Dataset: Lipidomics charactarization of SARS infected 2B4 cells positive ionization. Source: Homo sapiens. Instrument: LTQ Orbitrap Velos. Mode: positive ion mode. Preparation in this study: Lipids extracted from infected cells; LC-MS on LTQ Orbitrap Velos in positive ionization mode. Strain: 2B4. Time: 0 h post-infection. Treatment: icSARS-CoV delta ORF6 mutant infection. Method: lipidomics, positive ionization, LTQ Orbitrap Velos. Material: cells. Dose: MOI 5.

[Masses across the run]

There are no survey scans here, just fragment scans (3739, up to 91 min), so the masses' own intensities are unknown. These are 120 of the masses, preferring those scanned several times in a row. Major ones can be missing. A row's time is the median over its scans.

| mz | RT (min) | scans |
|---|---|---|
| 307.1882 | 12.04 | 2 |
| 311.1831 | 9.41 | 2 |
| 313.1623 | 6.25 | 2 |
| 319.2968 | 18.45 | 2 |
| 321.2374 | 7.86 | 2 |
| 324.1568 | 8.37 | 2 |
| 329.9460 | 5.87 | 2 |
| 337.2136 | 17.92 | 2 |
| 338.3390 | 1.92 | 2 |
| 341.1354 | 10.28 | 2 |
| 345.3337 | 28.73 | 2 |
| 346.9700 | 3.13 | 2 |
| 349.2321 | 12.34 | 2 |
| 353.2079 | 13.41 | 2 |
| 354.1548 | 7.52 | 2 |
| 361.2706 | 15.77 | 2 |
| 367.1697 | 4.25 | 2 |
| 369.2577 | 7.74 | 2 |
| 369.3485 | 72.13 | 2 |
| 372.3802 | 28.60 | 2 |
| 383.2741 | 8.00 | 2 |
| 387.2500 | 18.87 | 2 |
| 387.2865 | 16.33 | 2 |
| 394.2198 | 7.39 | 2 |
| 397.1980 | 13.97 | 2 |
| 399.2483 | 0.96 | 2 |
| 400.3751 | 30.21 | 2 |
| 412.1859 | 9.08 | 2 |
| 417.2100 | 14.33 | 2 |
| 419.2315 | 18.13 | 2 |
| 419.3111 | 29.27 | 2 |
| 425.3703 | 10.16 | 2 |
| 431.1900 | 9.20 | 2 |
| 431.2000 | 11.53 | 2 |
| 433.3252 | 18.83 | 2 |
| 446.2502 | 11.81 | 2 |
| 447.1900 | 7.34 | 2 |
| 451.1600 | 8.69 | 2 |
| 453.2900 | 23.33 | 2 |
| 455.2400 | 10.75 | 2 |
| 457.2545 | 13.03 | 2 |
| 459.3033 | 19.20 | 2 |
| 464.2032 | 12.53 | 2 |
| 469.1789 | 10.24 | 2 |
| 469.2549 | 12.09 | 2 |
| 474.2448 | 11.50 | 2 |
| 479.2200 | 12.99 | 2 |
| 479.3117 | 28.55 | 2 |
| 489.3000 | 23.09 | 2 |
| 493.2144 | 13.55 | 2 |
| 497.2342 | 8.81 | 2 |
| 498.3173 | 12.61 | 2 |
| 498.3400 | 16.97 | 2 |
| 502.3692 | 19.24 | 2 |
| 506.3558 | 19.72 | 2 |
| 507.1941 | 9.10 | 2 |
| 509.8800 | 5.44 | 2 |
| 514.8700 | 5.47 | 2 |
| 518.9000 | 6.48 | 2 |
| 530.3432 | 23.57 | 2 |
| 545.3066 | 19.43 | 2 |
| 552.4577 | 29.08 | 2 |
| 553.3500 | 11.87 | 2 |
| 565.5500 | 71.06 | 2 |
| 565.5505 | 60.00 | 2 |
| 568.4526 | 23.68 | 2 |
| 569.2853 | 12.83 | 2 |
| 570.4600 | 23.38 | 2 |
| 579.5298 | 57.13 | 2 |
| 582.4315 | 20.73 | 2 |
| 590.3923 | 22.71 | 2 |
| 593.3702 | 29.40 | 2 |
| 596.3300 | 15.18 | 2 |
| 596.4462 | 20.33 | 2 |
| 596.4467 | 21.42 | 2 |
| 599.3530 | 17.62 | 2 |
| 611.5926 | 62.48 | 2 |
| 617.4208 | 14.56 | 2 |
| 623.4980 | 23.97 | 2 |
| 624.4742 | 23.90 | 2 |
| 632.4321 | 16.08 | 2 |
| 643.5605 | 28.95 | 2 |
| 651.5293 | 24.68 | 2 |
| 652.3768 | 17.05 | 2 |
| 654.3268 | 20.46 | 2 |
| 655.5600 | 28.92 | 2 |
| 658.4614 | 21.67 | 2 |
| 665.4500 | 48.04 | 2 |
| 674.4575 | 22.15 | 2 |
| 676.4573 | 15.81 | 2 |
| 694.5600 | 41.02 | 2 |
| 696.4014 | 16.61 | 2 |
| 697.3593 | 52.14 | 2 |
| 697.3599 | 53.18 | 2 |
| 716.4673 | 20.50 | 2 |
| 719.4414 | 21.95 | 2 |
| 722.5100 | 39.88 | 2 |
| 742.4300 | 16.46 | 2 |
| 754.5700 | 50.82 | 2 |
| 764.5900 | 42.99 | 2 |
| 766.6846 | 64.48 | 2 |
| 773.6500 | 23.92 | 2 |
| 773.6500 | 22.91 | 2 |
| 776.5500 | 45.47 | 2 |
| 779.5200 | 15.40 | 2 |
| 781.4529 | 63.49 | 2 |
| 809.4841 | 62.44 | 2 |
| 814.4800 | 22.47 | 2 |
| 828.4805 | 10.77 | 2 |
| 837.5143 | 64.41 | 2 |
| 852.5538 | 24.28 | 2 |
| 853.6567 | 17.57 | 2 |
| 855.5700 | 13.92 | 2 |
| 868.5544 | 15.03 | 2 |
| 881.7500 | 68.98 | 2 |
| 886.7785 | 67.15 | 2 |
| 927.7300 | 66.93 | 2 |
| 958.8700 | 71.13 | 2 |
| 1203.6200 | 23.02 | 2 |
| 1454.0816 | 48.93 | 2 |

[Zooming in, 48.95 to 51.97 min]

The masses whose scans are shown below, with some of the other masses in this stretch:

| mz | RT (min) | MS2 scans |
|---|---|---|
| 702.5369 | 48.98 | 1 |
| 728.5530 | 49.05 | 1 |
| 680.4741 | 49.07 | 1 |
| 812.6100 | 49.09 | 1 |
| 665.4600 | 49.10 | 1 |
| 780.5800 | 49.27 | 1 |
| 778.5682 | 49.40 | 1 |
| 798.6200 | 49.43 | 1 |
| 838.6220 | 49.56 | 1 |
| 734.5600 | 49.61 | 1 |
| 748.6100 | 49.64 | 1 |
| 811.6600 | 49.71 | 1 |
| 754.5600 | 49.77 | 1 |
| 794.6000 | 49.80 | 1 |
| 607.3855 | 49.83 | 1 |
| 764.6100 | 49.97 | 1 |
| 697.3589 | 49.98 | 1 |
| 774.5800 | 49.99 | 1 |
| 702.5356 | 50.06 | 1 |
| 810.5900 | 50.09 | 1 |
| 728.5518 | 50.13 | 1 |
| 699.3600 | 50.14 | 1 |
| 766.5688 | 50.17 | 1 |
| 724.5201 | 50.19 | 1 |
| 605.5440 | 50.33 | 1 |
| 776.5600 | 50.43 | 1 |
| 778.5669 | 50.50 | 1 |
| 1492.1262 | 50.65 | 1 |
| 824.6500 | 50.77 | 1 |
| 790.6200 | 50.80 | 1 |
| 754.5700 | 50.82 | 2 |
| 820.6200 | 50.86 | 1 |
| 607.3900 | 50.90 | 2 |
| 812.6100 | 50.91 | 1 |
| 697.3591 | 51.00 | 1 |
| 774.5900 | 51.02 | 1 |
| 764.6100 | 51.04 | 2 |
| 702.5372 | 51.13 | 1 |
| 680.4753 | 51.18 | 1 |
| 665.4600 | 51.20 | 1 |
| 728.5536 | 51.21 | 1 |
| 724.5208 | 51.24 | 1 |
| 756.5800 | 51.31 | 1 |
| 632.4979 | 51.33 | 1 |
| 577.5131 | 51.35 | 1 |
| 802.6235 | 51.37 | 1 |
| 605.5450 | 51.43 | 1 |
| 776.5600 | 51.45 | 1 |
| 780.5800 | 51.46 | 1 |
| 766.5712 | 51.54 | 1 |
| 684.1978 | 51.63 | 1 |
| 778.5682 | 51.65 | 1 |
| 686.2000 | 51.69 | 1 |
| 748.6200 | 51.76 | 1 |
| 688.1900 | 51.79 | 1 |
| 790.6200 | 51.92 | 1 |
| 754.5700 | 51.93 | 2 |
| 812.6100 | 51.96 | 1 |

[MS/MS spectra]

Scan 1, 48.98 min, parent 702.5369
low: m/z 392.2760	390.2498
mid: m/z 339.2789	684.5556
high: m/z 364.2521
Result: Composition C39H77NO7P+; not identified further. A better scan would help confirm this.

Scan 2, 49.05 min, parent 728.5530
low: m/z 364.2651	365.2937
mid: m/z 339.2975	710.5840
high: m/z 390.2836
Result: Best ion formula, uncertain: C41H79NO7P+. A better scan would help confirm this.

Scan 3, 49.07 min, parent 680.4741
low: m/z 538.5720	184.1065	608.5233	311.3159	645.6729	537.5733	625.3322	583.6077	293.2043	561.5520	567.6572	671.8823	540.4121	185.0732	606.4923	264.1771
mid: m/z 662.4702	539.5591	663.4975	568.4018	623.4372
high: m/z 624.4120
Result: Best ion formula, uncertain: C42H67NO4P+. This ion alone may not settle the call.

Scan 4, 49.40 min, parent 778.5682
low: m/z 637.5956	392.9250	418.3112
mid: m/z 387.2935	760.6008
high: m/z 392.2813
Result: Best ion formula, uncertain: C45H81NO7P+. A better scan would help confirm this.

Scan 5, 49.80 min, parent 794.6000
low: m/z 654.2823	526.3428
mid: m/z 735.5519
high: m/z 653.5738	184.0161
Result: Best ion formula, uncertain: C46H85NO7P+.
Fragment ions: 735.5519 = C43H78NO6P+•

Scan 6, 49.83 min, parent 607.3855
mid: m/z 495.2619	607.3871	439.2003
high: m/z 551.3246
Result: Best ion formula, uncertain: C38H56O4P+.
Fragment ions: 607.3871 = precursor; 551.3246 = C34H48O4P+ loss of C4H8; 495.2619 = C30H40O4P+; 439.2003 = C26H32O4P+

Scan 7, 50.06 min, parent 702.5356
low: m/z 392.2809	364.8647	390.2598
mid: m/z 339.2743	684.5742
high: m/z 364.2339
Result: Composition C39H77NO7P+; not identified further. Class: Glycerophospholipids. A better scan would help confirm this.

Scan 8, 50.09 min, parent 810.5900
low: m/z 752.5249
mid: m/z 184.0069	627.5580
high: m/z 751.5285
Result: Best ion formula, uncertain: C46H85NO8P+. A better scan would help confirm this.

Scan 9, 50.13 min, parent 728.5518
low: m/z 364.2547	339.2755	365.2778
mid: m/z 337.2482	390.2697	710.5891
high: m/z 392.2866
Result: Best ion formula, uncertain: C41H79NO7P+. A better scan would help confirm this.

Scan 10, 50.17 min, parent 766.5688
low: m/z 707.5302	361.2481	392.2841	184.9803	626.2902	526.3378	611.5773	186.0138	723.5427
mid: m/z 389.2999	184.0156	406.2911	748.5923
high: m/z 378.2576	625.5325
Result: Best ion formula, uncertain: C44H81NO7P+. A better scan would help confirm this.

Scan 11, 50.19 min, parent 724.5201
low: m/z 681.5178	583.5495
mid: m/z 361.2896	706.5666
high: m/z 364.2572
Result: Best ion formula, uncertain: C41H75NO7P+.
Fragment ions: 681.5178 = C40H74O6P+ loss of HNCO; 364.2572 = C18H39NO4P+

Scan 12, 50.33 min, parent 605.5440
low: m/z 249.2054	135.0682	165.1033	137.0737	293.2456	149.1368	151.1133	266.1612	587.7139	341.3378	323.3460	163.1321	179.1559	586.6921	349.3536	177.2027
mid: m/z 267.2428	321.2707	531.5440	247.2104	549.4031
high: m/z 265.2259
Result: Composition C39H73O4+; not identified further. A better scan would help confirm this.

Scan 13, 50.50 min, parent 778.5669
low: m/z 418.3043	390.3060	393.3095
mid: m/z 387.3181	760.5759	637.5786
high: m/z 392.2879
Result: Best ion formula, uncertain: C45H81NO7P+. Class: Glycerophospholipids.
Fragment ions: 418.3043 = C22H45NO4P+; 392.2879 = C20H43NO4P+

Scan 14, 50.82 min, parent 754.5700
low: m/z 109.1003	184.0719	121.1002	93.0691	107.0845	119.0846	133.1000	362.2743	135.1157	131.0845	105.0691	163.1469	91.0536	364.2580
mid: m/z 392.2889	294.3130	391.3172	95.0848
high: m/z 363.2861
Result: Composition C43H81NO7P+; not identified further. Class: Glycerophospholipids.
Fragment ions: 392.2889 = C20H43NO4P+; 391.3172 = C25H43O3+; 363.2861 = C23H39O3+; 294.3130 = C20H40N+; 184.0719 = C5H15NO4P+; 121.1002 = C9H13+; 119.0846 = C9H11+; 109.1003 = C8H13+; 107.0845 = C8H11+; 95.0848 = C7H11+; 93.0691 = C7H9+

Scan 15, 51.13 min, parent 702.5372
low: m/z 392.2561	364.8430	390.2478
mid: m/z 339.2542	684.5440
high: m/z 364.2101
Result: Best ion formula, uncertain: C39H77NO7P+.

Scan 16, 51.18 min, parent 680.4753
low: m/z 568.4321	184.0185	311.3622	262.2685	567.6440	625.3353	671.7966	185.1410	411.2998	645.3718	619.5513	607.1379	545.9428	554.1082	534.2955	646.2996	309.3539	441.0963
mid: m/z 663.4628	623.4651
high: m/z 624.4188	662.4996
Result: Best ion formula, uncertain: C42H67NO4P+. This ion alone may not settle the call.

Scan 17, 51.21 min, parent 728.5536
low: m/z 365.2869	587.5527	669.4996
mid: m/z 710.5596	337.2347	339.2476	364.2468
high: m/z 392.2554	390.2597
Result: Best ion formula, uncertain: C41H79NO7P+. Class: Glycerophospholipids. A better scan would help confirm this.
Fragment ions: 392.2554 = C26H34NO2+; 390.2597 = C23H36NO4+; 364.2468 = C21H34NO4+; 337.2347 = C20H33O4+

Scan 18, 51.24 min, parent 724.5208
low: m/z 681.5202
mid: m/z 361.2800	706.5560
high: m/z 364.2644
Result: Best ion formula, uncertain: C41H75NO7P+. A better scan would help confirm this.

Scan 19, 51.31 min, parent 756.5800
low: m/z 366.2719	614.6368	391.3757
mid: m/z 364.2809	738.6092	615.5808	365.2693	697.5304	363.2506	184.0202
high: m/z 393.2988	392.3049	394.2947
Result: Formula candidates: C41H84NNaO7P+ 0.38. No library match.

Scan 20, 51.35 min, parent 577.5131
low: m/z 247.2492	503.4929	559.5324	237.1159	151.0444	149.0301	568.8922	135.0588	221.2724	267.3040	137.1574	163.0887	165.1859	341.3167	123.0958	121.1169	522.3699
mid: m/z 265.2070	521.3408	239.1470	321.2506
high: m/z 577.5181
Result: Best ion formula, uncertain: C37H69O4+. A better scan would help confirm this.

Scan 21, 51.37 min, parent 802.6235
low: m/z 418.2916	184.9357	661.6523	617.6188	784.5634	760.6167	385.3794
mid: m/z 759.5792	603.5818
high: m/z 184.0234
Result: Best ion formula, uncertain: C45H89NO8P+. A better scan would help confirm this.
Fragment ions: 617.6188 = C42H81O2+; 418.2916 = C25H40NO4+; 184.0234 = C7H6NO5+

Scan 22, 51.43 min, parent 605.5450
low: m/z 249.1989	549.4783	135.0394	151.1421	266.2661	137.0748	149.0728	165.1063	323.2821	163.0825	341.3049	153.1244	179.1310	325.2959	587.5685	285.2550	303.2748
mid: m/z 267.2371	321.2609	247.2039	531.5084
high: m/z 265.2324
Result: Best ion formula, uncertain: C39H73O4+. A better scan would help confirm this.

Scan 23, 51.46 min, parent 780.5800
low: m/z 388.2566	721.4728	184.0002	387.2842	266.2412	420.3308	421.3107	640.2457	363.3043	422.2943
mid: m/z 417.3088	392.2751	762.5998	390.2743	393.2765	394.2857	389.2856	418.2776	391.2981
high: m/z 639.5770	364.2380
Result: Best ion formula, uncertain: C45H83NO7P+. A better scan would help confirm this.
Fragment ions: 639.5770 = C40H80O3P+; 417.3088 = C23H46O4P+; 393.2765 = C27H37O2+; 392.2751 = C23H38NO4+; 391.2981 = C28H39O+; 390.2743 = C20H41NO4P+

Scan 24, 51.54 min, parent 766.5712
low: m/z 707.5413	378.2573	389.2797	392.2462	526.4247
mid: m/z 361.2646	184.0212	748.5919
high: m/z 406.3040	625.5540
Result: Best ion formula, uncertain: C44H81NO7P+. A better scan would help confirm this.

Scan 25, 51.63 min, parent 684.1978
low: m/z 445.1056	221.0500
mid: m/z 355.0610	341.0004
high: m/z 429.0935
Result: Reads as siloxane background ion. A better scan would help confirm this.

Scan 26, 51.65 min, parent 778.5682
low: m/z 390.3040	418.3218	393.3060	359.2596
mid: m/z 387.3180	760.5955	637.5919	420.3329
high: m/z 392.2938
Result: Composition C45H81NO7P+; not identified further. A better scan would help confirm this.

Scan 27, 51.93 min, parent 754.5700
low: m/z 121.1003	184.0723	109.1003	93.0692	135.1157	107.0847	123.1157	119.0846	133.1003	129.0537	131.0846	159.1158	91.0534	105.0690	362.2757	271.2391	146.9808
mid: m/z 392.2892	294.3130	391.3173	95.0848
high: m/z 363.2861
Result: Composition C43H81NO7P+; not identified further.
Fragment ions: 392.2892 = C20H43NO4P+; 391.3173 = C25H43O3+; 363.2861 = C23H39O3+; 294.3130 = C20H40N+; 184.0723 = C5H15NO4P+; 135.1157 = C10H15+; 133.1003 = C10H13+; 129.0537 = C6H9O3+; 123.1157 = C9H15+; 121.1003 = C9H13+; 119.0846 = C9H11+; 109.1003 = C8H13+; 107.0847 = C8H11+; 95.0848 = C7H11+; 93.0692 = C7H9+

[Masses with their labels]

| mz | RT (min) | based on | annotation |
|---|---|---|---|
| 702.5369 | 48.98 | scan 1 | probably C39H77NO7P+ |
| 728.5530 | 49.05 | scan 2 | tentatively C41H79NO7P+ |
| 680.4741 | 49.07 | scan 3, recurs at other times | tentatively C42H67NO4P+ (perhaps background, or a peak's tail) |
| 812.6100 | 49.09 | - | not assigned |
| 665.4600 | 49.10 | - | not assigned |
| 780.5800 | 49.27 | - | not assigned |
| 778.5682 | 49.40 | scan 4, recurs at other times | tentatively C45H81NO7P+ (perhaps background, or a peak's tail) |
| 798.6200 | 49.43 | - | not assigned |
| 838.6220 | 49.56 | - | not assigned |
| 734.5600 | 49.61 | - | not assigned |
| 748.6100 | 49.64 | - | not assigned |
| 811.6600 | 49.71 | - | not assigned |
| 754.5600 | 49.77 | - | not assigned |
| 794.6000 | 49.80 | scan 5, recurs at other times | tentatively C46H85NO7P+ (perhaps background, or a peak's tail) |
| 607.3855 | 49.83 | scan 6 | tentatively C38H56O4P+ |
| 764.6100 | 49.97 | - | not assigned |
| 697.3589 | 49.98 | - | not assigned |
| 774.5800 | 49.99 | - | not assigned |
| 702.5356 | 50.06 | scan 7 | probably C39H77NO7P+ |
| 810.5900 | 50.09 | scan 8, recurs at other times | tentatively C46H85NO8P+ (perhaps background, or a peak's tail) |
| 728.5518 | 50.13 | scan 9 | tentatively C41H79NO7P+ |
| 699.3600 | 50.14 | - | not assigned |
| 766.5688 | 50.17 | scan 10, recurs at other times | tentatively C44H81NO7P+ (perhaps background, or a peak's tail) |
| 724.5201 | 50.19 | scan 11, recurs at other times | tentatively C41H75NO7P+ (perhaps background, or a peak's tail) |
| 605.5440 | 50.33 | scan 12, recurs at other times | probably C39H73O4+ (perhaps background, or a peak's tail) |
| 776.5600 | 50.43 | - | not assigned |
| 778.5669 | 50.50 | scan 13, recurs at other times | tentatively C45H81NO7P+ (perhaps background, or a peak's tail) |
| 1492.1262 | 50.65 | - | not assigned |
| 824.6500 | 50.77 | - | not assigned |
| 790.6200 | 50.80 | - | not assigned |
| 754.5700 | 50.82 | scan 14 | C43H81NO7P+ |
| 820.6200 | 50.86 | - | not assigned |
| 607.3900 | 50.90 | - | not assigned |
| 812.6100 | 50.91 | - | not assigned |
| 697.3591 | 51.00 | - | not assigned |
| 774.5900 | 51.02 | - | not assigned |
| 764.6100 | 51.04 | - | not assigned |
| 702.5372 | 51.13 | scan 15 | tentatively C39H77NO7P+ |
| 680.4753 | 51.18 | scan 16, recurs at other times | tentatively C42H67NO4P+ (perhaps background, or a peak's tail) |
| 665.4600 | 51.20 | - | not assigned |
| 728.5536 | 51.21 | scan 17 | tentatively C41H79NO7P+ |
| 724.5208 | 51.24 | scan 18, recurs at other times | tentatively C41H75NO7P+ (perhaps background, or a peak's tail) |
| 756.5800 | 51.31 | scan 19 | not assigned |
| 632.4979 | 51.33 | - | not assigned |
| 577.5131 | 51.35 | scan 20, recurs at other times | tentatively C37H69O4+ (perhaps background, or a peak's tail) |
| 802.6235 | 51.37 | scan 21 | tentatively C45H89NO8P+ |
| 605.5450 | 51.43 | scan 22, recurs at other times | tentatively C39H73O4+ (perhaps background, or a peak's tail) |
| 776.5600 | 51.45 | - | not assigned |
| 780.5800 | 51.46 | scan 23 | tentatively C45H83NO7P+ |
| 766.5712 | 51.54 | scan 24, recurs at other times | tentatively C44H81NO7P+ (perhaps background, or a peak's tail) |
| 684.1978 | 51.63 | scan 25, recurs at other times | probably a siloxane background ion (perhaps background, or a peak's tail) |
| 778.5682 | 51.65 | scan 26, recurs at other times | probably C45H81NO7P+ (perhaps background, or a peak's tail) |
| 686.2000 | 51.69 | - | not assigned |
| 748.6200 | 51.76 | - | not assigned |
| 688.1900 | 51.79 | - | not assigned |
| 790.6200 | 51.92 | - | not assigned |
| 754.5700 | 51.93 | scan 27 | C43H81NO7P+ |
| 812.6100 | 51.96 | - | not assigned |